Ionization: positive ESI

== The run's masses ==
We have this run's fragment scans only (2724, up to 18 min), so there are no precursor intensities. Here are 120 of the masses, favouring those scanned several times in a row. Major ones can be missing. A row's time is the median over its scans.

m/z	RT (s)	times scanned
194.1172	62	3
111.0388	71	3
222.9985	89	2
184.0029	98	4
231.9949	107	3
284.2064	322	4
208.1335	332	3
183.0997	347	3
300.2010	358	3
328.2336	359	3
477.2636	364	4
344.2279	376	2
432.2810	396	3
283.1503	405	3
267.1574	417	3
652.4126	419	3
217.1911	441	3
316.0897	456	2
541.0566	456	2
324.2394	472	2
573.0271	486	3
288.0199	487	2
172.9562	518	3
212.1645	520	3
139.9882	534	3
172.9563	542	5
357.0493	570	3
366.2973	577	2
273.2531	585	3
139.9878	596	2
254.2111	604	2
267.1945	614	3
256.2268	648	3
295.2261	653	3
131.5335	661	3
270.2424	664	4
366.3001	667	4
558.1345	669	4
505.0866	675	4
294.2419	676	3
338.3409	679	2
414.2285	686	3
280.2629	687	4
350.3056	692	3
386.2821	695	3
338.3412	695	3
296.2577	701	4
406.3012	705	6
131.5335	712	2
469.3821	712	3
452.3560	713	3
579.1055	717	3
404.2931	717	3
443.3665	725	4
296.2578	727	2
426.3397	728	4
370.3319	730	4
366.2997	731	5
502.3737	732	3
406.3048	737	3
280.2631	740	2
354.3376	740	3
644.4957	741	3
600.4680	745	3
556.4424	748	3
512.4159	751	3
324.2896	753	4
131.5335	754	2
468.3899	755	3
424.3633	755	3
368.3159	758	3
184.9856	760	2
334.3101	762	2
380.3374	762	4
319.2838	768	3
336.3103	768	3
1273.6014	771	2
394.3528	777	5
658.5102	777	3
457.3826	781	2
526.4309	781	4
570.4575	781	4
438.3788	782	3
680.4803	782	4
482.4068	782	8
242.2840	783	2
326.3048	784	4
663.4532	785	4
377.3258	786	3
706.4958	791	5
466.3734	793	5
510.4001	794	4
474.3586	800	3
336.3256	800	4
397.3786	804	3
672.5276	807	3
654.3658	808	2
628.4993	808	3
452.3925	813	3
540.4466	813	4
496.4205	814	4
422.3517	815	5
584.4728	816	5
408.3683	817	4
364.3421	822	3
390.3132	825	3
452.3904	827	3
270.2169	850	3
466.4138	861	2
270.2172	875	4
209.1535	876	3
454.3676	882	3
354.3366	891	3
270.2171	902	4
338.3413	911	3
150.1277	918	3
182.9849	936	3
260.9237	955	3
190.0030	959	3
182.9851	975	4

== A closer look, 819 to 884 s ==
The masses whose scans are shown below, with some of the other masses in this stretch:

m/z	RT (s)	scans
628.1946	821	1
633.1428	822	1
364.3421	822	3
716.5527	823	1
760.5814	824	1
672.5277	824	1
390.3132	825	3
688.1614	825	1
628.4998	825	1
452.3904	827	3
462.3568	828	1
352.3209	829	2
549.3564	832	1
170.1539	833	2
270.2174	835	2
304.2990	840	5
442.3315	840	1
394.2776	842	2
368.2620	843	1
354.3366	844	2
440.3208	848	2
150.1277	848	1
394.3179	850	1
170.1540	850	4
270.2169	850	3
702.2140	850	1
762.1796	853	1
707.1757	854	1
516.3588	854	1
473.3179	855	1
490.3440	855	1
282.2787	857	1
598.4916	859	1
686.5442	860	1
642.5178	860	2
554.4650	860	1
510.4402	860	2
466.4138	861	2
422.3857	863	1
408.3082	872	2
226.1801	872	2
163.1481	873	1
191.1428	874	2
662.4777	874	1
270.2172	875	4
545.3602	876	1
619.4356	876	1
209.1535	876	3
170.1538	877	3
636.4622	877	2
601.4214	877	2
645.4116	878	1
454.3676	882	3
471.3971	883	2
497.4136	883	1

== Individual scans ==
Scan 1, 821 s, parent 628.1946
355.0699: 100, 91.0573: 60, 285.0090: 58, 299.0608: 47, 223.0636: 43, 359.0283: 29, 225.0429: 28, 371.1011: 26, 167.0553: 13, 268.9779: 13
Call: Reads as siloxane background ion.

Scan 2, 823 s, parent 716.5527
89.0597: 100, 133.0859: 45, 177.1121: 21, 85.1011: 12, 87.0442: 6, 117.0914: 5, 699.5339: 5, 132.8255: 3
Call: Tentatively CCCCCCCCCCCCCCOCCOCCOCCOCCOCCOCCOCCOCCOCCOCCOCCO or a related isomer (C36H74O12, [M+NH4]+).
Peak assignments:
- 85.1011 C6H13+
- 87.0442 C4H7O2+
- 89.0597 C4H9O2+
- 117.0914 C6H13O2+
- 133.0859 C6H13O3+
- 177.1121 C8H17O4+

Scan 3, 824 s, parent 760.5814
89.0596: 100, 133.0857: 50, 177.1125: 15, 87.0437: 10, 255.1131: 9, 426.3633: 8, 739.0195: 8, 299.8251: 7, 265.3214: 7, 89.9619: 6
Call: Tentatively CCCCCCCCCCCCCCOCCOCCOCCOCCOCCOCCOCCOCCOCCOCCOCCOCCO or a related isomer (C38H78O13, [M+NH4]+).
Peak assignments:
- 87.0437 C4H7O2+
- 89.0596 C4H9O2+
- 133.0857 C6H13O3+
- 177.1125 C8H17O4+

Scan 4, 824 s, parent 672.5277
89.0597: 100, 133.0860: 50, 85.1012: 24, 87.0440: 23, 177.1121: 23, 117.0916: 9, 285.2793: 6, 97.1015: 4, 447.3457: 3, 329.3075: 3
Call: Likely formula C34H70O11 ([M+NH4]+, ion C34H74NO11+). Likely class: Organooxygen compounds.
Peak assignments:
- 85.1012 C6H13+
- 87.0440 C4H7O2+
- 89.0597 C4H9O2+
- 117.0916 C6H13O2+
- 133.0860 C6H13O3+
- 177.1121 C8H17O4+
- 285.2793 C18H37O2+

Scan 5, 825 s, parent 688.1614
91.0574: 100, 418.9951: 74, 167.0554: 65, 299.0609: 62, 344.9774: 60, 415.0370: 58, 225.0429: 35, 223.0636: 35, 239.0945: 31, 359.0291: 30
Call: Reads as siloxane background ion.

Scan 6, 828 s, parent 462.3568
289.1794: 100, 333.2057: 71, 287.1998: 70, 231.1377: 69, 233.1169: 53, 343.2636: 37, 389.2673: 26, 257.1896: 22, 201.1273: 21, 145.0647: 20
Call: Likely formula C28H44O4 ([M+NH4]+, ion C28H48NO4+).
Peak assignments:
- 145.0647 C10H9O+
- 201.1273 C14H17O+
- 231.1377 C15H19O2+
- 233.1169 C14H17O3+
- 257.1896 C18H25O+
- 287.1998 C19H27O2+ loss of C9H21NO2
- 289.1794 C18H25O3+ loss of C10H23NO
- 333.2057 C20H29O4+ loss of C8H19N
- 343.2636 C23H35O2+ loss of C5H13NO2
- 389.2673 C24H37O4+ loss of C4H11N

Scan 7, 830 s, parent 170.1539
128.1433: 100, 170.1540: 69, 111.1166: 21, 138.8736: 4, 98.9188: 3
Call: Likely formula C10H19NO ([M+H]+, ion C10H20NO+).
Peak assignments:
- 111.1166 C8H15+ loss of C2H5NO
- 128.1433 C8H18N+ loss of C2H2O
- 170.1540 C10H20NO+ (precursor)

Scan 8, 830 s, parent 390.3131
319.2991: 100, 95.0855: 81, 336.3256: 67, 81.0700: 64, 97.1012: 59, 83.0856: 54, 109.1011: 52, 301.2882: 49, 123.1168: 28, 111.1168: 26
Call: Small ions: 123.1168 C9H15+, 111.1168 C8H15+, 109.1011 C8H13+, 97.1012 C7H13+, 95.0855 C7H11+, 83.0856 C6H11+, 81.0700 C6H9+.

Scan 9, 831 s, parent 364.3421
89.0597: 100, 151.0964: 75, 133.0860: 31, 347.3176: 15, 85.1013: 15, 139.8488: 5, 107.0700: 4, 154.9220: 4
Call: Tentatively 2-[2-(2-tetradecoxyethoxy)ethoxy]ethanol, CCCCCCCCCCCCCCOCCOCCOCCO or a related isomer (C20H42O4, [M+NH4]+).
Peak assignments:
- 85.1013 C6H13+
- 107.0700 C4H11O3+
- 151.0964 C6H15O4+

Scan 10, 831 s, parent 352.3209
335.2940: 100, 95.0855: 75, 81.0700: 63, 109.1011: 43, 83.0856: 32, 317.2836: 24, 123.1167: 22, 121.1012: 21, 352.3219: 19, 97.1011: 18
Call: Likely formula C22H38O2 ([M+NH4]+, ion C22H42NO2+).
Peak assignments:
- 81.0700 C6H9+
- 83.0856 C6H11+
- 95.0855 C7H11+
- 97.1011 C7H13+
- 109.1011 C8H13+
- 121.1012 C9H13+
- 123.1167 C9H15+
- 317.2836 C22H37O+ loss of H2O + NH3
- 335.2940 C22H39O2+ loss of NH3
- 352.3219 C22H42NO2+ (precursor)

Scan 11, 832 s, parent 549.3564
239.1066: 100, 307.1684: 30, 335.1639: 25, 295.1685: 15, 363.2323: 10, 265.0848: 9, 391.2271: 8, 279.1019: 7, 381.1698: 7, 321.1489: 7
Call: Likely formula C35H48O5 ([M+H]+, ion C35H49O5+).
Peak assignments:
- 239.1066 C16H15O2+
- 265.0848 C17H13O3+
- 279.1019 C18H15O3+
- 295.1685 C20H23O2+
- 307.1684 C21H23O2+
- 321.1489 C21H21O3+
- 335.1639 C22H23O3+
- 363.2323 C25H31O2+ loss of C10H18O3
- 381.1698 C23H25O5+ loss of C12H24
- 391.2271 C26H31O3+ loss of C9H18O2

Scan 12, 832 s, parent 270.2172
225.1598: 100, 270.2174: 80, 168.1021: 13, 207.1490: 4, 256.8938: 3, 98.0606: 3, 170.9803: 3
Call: Likely formula C14H27N3O2 ([M+H]+, ion C14H28N3O2+).
Peak assignments:
- 168.1021 C9H14NO2+ loss of C5H14N2
- 207.1490 C12H19N2O+
- 225.1598 C12H21N2O2+ loss of C2H7N
- 270.2174 C14H28N3O2+ (precursor)

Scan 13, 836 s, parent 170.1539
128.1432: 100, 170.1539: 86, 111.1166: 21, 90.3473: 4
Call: Likely formula C10H19NO ([M+H]+, ion C10H20NO+).
Peak assignments:
- 111.1166 C8H15+ loss of C2H5NO
- 128.1432 C8H18N+ loss of C2H2O
- 170.1539 C10H20NO+ (precursor)

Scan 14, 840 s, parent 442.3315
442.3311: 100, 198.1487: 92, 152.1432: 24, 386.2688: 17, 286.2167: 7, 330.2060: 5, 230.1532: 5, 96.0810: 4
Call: Best ion formula, uncertain: C28H44NO3+.
Peak assignments:
- 96.0810 C6H10N+
- 152.1432 C10H18N+
- 198.1487 C11H20NO2+
- 230.1532 C15H20NO+
- 286.2167 C19H28NO+ loss of C9H16O2
- 330.2060 C20H28NO3+ loss of C8H16
- 386.2688 C24H36NO3+ loss of C4H8
- 442.3311 C28H44NO3+ (precursor)

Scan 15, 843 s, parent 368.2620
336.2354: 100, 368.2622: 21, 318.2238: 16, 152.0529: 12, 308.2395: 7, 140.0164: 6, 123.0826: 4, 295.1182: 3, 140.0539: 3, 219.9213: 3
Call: Likely formula C21H37NO2S ([M+H]+, ion C21H38NO2S+). Likely class: Azoles.
Peak assignments:
- 140.0164 C6H6NOS+
- 152.0529 C8H10NS+
- 308.2395 C19H34NS+ loss of C2H4O2
- 318.2238 C20H32NS+
- 336.2354 C20H34NOS+ loss of CH4O
- 368.2622 C21H38NO2S+ (precursor)
Ranked candidates for C21H37NO2S [M+H]+:
- CCCCCCCCCCCCCCCc1sc(C)nc1C(=O)OC (in silico) (0.15)
- CCCCCCCCCCCCCCCCc1scnc1C(=O)OC (in silico) (0.06)
- methyl 2-amino-5-pentadecylthiophene-3-carboxylate, CCCCCCCCCCCCCCCc1cc(C(=O)OC)c(N)s1 (0.04)
- something else (0.75)

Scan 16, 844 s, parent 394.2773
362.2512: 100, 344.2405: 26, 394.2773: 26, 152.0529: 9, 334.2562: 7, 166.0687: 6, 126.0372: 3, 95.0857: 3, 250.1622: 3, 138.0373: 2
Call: Neutral losses: CH4O to 362.2512. Candidate ion formulas, none certain: C23H40NO2S+, score 0.90. If right, neutral C23H39NO2S, [M+H]+. Under C23H40NO2S+: assigned product ions: 362.2512 C22H36NOS+, 344.2405 C22H34NS+, 334.2562 C21H36NS+, 166.0687 C9H12NS+, 152.0529 C8H10NS+.

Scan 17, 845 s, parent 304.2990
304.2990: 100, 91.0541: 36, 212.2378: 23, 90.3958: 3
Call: [M]+ of C21H38N; probably Benzododecinium, CCCCCCCCCCCC[N+](C)(C)Cc1ccccc1 or a near isomer.
Peak assignments:
- 91.0541 C7H7+
- 212.2378 C14H30N+ loss of C7H8
- 304.2990 C21H38N+ (precursor)

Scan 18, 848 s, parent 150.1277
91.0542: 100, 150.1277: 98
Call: Composition C10H16N+; not identified further. A better scan would help confirm this.
Peak assignments:
- 91.0542 C7H7+ loss of C3H9N
- 150.1277 C10H16N+ (precursor)

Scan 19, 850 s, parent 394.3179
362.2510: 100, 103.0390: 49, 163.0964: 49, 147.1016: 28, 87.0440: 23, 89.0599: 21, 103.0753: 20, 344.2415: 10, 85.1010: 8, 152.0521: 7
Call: Small ions: 103.0390 C4H7O3+, 89.0599 C4H9O2+, 87.0440 C4H7O2+, 85.1010 C6H13+. Commonly read as 89.0599 (polyethylene glycol unit), though other structures fit.

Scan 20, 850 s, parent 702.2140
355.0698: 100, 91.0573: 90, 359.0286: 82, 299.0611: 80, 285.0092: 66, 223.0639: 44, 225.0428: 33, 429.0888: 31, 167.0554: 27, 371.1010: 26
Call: Reads as siloxane background ion.

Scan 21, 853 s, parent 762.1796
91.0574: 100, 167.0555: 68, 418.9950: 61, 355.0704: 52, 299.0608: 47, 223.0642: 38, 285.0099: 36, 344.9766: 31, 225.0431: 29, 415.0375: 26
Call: Reads as siloxane background ion.

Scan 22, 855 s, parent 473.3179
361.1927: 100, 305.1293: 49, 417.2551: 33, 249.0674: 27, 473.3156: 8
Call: Likely formula C29H45O3P ([M+H]+, ion C29H46O3P+). Likely class: Benzene and substituted derivatives.
Peak assignments:
- 249.0674 C13H14O3P+
- 305.1293 C17H22O3P+ loss of C12H24
- 361.1927 C21H30O3P+ loss of C8H16
- 417.2551 C25H38O3P+ loss of C4H8
- 473.3156 C29H46O3P+ (precursor)
Ranked candidates for C29H45O3P [M+H]+:
- CC(C)(C)c1ccc(OP(C)(=O)Oc2ccc(C(C)(C)C)cc2C(C)(C)C)c(C(C)(C)C)c1 (0.25)
- bis(2,4-ditert-butylphenyl) methyl phosphite, COP(Oc1ccc(C(C)(C)C)cc1C(C)(C)C)Oc1ccc(C(C)(C)C)cc1C(C)(C)C (0.14)
- Cc1cc(C(C)(C)C)c(OP(O)Oc2ccc(C(C)(C)C)cc2C(C)(C)C)c(C(C)(C)C)c1 (0.11)
- something else (0.50)

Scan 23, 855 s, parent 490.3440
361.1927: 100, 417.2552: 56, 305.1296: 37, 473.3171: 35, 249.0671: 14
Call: Comes out with scan 22, and the two masses fit one molecule, C29H45O3P, as [M+H]+ there and [M+NH4]+ here. The ion is then C29H49NO3P+.
Peak assignments:
- 249.0671 C13H14O3P+
- 305.1296 C17H22O3P+ loss of C12H27N
- 361.1927 C21H30O3P+ loss of C8H19N
- 417.2552 C25H38O3P+ loss of C4H11N
- 473.3171 C29H46O3P+ loss of NH3

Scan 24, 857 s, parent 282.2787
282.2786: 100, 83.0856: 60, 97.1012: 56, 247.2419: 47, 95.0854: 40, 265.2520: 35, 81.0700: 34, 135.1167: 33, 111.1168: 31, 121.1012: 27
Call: A weak lead: FA 18:1 amide, C18H35NO, [M+H]+.
Peak assignments:
- 81.0700 C6H9+
- 83.0856 C6H11+ loss of C12H25NO
- 95.0854 C7H11+ loss of C11H25NO
- 97.1012 C7H13+ loss of C11H23NO
- 111.1168 C8H15+ loss of C10H21NO
- 121.1012 C9H13+
- 135.1167 C10H15+
- 247.2419 C18H31+ loss of H2O + NH3
- 265.2520 C18H33O+ loss of NH3
- 282.2786 C18H36NO+ (precursor)

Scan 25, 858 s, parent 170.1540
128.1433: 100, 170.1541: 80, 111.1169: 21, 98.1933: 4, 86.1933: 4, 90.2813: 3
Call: Likely formula C10H19NO ([M+H]+, ion C10H20NO+).
Peak assignments:
- 111.1169 C8H15+ loss of C2H5NO
- 128.1433 C8H18N+ loss of C2H2O
- 170.1541 C10H20NO+ (precursor)

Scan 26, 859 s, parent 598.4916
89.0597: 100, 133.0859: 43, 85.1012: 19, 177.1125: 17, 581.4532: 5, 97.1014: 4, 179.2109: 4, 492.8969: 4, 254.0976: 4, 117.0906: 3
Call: Tentatively CCCCCCCCCCCCCCCOCCOCCOCCOCCOCCOCCOCCOCCO or a related isomer (C31H64O9, [M+NH4]+).
Peak assignments:
- 85.1012 C6H13+
- 97.1014 C7H13+

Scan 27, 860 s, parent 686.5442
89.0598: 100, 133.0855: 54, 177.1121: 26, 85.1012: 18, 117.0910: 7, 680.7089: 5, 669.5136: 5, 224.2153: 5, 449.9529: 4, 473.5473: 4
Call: Tentatively CCCCCCCCCCCCCCCOCCOCCOCCOCCOCCOCCOCCOCCOCCOCCO or a related isomer (C35H72O11, [M+NH4]+).
Peak assignments:
- 85.1012 C6H13+
- 89.0598 C4H9O2+
- 117.0910 C6H13O2+
- 133.0855 C6H13O3+
- 177.1121 C8H17O4+
- 669.5136 C35H73O11+ loss of NH3

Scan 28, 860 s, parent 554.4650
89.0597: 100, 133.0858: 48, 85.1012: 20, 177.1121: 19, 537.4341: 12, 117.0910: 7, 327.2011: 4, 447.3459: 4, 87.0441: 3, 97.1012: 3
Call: Likely formula C29H60O8 ([M+NH4]+, ion C29H64NO8+).
Peak assignments:
- 85.1012 C6H13+
- 117.0910 C6H13O2+
- 327.2011 C14H31O8+
- 537.4341 C29H61O8+ loss of NH3
Ranked candidates for C29H60O8 [M+NH4]+:
- CCCCCCCCCCCCCCCOCCOCCOCCOCCOCCOCCOCCO (0.48)
- something else (0.52)

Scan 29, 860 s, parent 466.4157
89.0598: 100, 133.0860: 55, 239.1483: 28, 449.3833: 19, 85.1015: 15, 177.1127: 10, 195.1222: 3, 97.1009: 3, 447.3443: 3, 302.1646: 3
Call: Small ions: 133.0860 C6H13O3+, 89.0598 C4H9O2+, 85.1015 C6H13+. Commonly read as 133.0860 (polyethylene glycol unit), 89.0598 (polyethylene glycol unit), though other structures fit.

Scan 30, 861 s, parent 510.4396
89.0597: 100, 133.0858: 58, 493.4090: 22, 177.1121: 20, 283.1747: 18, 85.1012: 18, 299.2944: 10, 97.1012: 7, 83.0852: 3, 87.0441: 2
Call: Likely formula C27H56O7 ([M+NH4]+, ion C27H60NO7+).
Peak assignments:
- 85.1012 C6H13+
- 97.1012 C7H13+
- 283.1747 C12H27O7+
- 493.4090 C27H57O7+ loss of NH3
Ranked candidates for C27H56O7 [M+NH4]+:
- CCCCCCCCCCCCCCCOCCOCCOCCOCCOCCOCCO (0.50)
- something else (0.50)

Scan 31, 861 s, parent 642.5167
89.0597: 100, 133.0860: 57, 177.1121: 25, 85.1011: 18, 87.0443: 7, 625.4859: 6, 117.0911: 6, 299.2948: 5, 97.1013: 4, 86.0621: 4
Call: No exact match. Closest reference: Polidocanol, CCCCCCCCCCCCOCCOCCOCCOCCOCCOCCOCCOCCOCCO ([M+NH4]+ 600.4681), shifted by +42.0470 (+C3H6). 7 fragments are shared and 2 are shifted. Ion C33H72NO10+, neutral C33H68O10. Suggests C3H6 more (longer chain). The link is tentative.
Peak assignments:
- 85.1011 C6H13+
- 87.0443 C4H7O2+
- 89.0597 C4H9O2+
- 97.1013 C7H13+
- 117.0911 C6H13O2+
- 133.0860 C6H13O3+
- 177.1121 C8H17O4+
- 299.2948 C19H39O2+
- 625.4859 C33H69O10+ loss of NH3

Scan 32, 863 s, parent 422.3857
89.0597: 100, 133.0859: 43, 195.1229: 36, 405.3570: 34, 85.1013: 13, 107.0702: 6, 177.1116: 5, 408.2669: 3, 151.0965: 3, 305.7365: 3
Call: Tentatively 2-[2-[2-(2-pentadecoxyethoxy)ethoxy]ethoxy]ethanol, CCCCCCCCCCCCCCCOCCOCCOCCOCCO or a related isomer (C23H48O5, [M+NH4]+). Likely class: Organooxygen compounds.
Peak assignments:
- 85.1013 C6H13+
- 107.0702 C4H11O3+
- 195.1229 C8H19O5+
- 405.3570 C23H49O5+ loss of NH3

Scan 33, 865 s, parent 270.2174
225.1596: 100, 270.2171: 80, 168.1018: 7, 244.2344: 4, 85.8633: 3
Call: Likely formula C14H27N3O2 ([M+H]+, ion C14H28N3O2+).
Peak assignments:
- 168.1018 C9H14NO2+ loss of C5H14N2
- 225.1596 C12H21N2O2+ loss of C2H7N
- 270.2171 C14H28N3O2+ (precursor)

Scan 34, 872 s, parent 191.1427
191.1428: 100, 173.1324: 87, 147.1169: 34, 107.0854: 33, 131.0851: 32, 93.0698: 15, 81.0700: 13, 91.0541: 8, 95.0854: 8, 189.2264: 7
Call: Composition C13H19O+; not identified further.
Peak assignments:
- 81.0700 C6H9+ loss of C7H10O
- 91.0541 C7H7+ loss of C6H12O
- 93.0698 C7H9+ loss of C6H10O
- 95.0854 C7H11+ loss of C6H8O
- 107.0854 C8H11+ loss of C5H8O
- 131.0851 C10H11+ loss of C3H8O
- 147.1169 C11H15+ loss of C2H4O
- 173.1324 C13H17+ loss of H2O
- 191.1428 C13H19O+ (precursor)

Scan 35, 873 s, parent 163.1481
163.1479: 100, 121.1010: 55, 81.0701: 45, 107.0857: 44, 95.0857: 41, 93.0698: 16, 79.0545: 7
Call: Composition C12H19+; not identified further.
Peak assignments:
- 79.0545 C6H7+ loss of C6H12
- 81.0701 C6H9+ loss of C6H10
- 93.0698 C7H9+ loss of C5H10
- 95.0857 C7H11+ loss of C5H8
- 107.0857 C8H11+ loss of C4H8
- 121.1010 C9H13+ loss of C3H6
- 163.1479 C12H19+ (precursor)

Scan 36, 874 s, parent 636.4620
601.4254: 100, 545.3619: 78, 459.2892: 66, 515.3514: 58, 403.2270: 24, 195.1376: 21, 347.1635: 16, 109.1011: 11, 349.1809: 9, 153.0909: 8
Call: Likely formula C40H58O5 ([M+NH4]+, ion C40H62NO5+). Some main peaks are unassigned, so the spectrum may be mixed.

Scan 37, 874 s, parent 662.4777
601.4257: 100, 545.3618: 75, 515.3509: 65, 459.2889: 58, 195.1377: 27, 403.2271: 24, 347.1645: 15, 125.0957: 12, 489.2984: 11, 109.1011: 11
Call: Best ion formula, uncertain: C42H64NO5+.
Peak assignments:
- 109.1011 C8H13+
- 125.0957 C8H13O+
- 195.1377 C12H19O2+
- 347.1645 C23H23O3+
- 403.2271 C27H31O3+
- 459.2889 C31H39O3+
- 489.2984 C32H41O4+ loss of C10H23NO
- 515.3509 C35H47O3+ loss of C7H17NO2
- 545.3618 C36H49O4+ loss of C6H15NO
- 601.4257 C40H57O4+ loss of C2H7NO

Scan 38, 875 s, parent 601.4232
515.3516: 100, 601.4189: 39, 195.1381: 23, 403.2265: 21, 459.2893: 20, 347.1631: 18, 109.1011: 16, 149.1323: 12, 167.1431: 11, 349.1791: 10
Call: Best ion formula, uncertain: C40H57O4+.
Peak assignments:
- 109.1011 C8H13+
- 149.1323 C11H17+
- 167.1431 C11H19O+
- 195.1381 C12H19O2+
- 347.1631 C23H23O3+
- 349.1791 C23H25O3+
- 403.2265 C27H31O3+ loss of C13H26O
- 459.2893 C31H39O3+ loss of C9H18O
- 515.3516 C35H47O3+ loss of C5H10O
- 601.4189 C40H57O4+ (precursor)

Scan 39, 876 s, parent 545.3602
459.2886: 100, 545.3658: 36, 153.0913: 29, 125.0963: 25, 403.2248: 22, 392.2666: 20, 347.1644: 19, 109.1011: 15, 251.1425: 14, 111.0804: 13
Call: Small ions: 125.0963 C8H13O+, 109.1011 C8H13+. Candidate ion formulas, none certain: C34H50NaO4+, score 0.09.

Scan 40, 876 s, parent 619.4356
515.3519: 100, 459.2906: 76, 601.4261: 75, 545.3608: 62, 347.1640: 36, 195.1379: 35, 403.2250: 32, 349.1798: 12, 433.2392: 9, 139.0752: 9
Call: Elutes with scan 36, and together they fit one molecule, C40H58O5, as [M+NH4]+ there and [M+H]+ here. So this ion is probably C40H59O5+.
Peak assignments:
- 139.0752 C8H11O2+
- 195.1379 C12H19O2+
- 347.1640 C23H23O3+
- 349.1798 C23H25O3+
- 403.2250 C27H31O3+
- 433.2392 C28H33O4+ loss of C12H26O
- 459.2906 C31H39O3+ loss of C9H20O2
- 515.3519 C35H47O3+ loss of C5H12O2
- 545.3608 C36H49O4+ loss of C4H10O
- 601.4261 C40H57O4+ loss of H2O

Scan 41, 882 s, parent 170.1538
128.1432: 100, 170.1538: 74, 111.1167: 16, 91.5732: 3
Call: Likely formula C10H19NO ([M+H]+, ion C10H20NO+).
Peak assignments:
- 111.1167 C8H15+ loss of C2H5NO
- 128.1432 C8H18N+ loss of C2H2O
- 170.1538 C10H20NO+ (precursor)

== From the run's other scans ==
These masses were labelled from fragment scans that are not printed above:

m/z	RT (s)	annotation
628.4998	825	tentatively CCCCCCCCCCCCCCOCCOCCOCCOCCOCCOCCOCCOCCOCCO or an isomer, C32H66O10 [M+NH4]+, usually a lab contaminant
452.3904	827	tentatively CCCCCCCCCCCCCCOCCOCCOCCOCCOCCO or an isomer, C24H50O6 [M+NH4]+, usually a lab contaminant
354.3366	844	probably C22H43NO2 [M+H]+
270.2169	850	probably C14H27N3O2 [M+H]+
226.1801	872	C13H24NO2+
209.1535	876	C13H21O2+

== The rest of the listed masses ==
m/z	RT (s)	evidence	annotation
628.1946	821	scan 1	probably a siloxane background ion
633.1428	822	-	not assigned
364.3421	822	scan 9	tentatively 2-[2-(2-tetradecoxyethoxy)ethoxy]ethanol or an isomer, C20H42O4 [M+NH4]+, usually a lab contaminant
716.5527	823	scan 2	tentatively CCCCCCCCCCCCCCOCCOCCOCCOCCOCCOCCOCCOCCOCCOCCOCCO or an isomer, C36H74O12 [M+NH4]+, usually a lab contaminant
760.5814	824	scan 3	tentatively CCCCCCCCCCCCCCOCCOCCOCCOCCOCCOCCOCCOCCOCCOCCOCCOCCO or an isomer, C38H78O13 [M+NH4]+, usually a lab contaminant
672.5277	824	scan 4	probably C34H70O11 [M+NH4]+, in a PEG-type series, so probably a contaminant
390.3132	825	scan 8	not assigned
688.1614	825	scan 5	probably a siloxane background ion
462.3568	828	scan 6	probably C28H44O4 [M+NH4]+
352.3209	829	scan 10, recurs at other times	probably C22H38O2 [M+NH4]+ (perhaps background, or a peak's tail)
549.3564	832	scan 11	probably C35H48O5 [M+H]+
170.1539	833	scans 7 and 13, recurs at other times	probably C10H19NO [M+H]+ (perhaps background, or a peak's tail)
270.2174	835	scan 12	probably C14H27N3O2 [M+H]+
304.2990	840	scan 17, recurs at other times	likely Benzododecinium or an isomer, C21H38N [M]+, usually a lab contaminant (perhaps background, or a peak's tail)
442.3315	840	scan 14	tentatively C28H44NO3+
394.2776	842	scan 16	not assigned
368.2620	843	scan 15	probably C21H37NO2S [M+H]+
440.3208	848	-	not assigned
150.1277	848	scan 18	probably C10H16N+
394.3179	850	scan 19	not assigned
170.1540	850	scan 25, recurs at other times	probably C10H19NO [M+H]+ (perhaps background, or a peak's tail)
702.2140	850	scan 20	probably a siloxane background ion
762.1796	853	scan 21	probably a siloxane background ion
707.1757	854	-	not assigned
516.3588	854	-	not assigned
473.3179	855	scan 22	probably C29H45O3P [M+H]+
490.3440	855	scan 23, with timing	probably [M+NH4]+ of the molecule that gives 473.3179 (C29H45O3P)
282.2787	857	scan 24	tentatively FA 18:1 amide, C18H35NO [M+H]+, usually a lab contaminant
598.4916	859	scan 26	tentatively CCCCCCCCCCCCCCCOCCOCCOCCOCCOCCOCCOCCOCCO or an isomer, C31H64O9 [M+NH4]+, usually a lab contaminant
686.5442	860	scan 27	tentatively CCCCCCCCCCCCCCCOCCOCCOCCOCCOCCOCCOCCOCCOCCOCCO or an isomer, C35H72O11 [M+NH4]+, usually a lab contaminant
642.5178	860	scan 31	probably C33H68O10 [M+NH4]+, in a PEG-type series, so probably a contaminant
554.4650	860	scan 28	probably C29H60O8 [M+NH4]+, in a PEG-type series, so probably a contaminant
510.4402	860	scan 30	probably C27H56O7 [M+NH4]+, in a PEG-type series, so probably a contaminant
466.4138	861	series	probably a PEG-type polymer or detergent, in a series with steps of C2H4O
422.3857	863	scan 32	tentatively 2-[2-[2-(2-pentadecoxyethoxy)ethoxy]ethoxy]ethanol or an isomer, C23H48O5 [M+NH4]+, usually a lab contaminant
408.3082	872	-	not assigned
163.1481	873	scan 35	C12H19+
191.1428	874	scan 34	C13H19O+
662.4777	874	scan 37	tentatively C42H64NO5+
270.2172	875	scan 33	probably C14H27N3O2 [M+H]+
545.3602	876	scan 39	not assigned
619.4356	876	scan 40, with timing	probably [M+H]+ of the molecule that gives 636.4622 (C40H58O5)
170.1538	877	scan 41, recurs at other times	probably C10H19NO [M+H]+ (perhaps background, or a peak's tail)
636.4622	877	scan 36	probably C40H58O5 [M+NH4]+ (the spectrum may be mixed)
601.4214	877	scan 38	tentatively C40H57O4+
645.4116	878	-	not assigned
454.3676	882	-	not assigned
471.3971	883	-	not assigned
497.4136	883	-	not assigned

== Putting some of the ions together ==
- At 855 s, 2 masses probably come from one molecule, C29H45O3P: 473.3179 [M+H]+ and 490.3440 [M+NH4]+.
- At 877 s, 2 masses probably come from one molecule, C40H58O5: 636.4622 [M+NH4]+ and 619.4356 [M+H]+.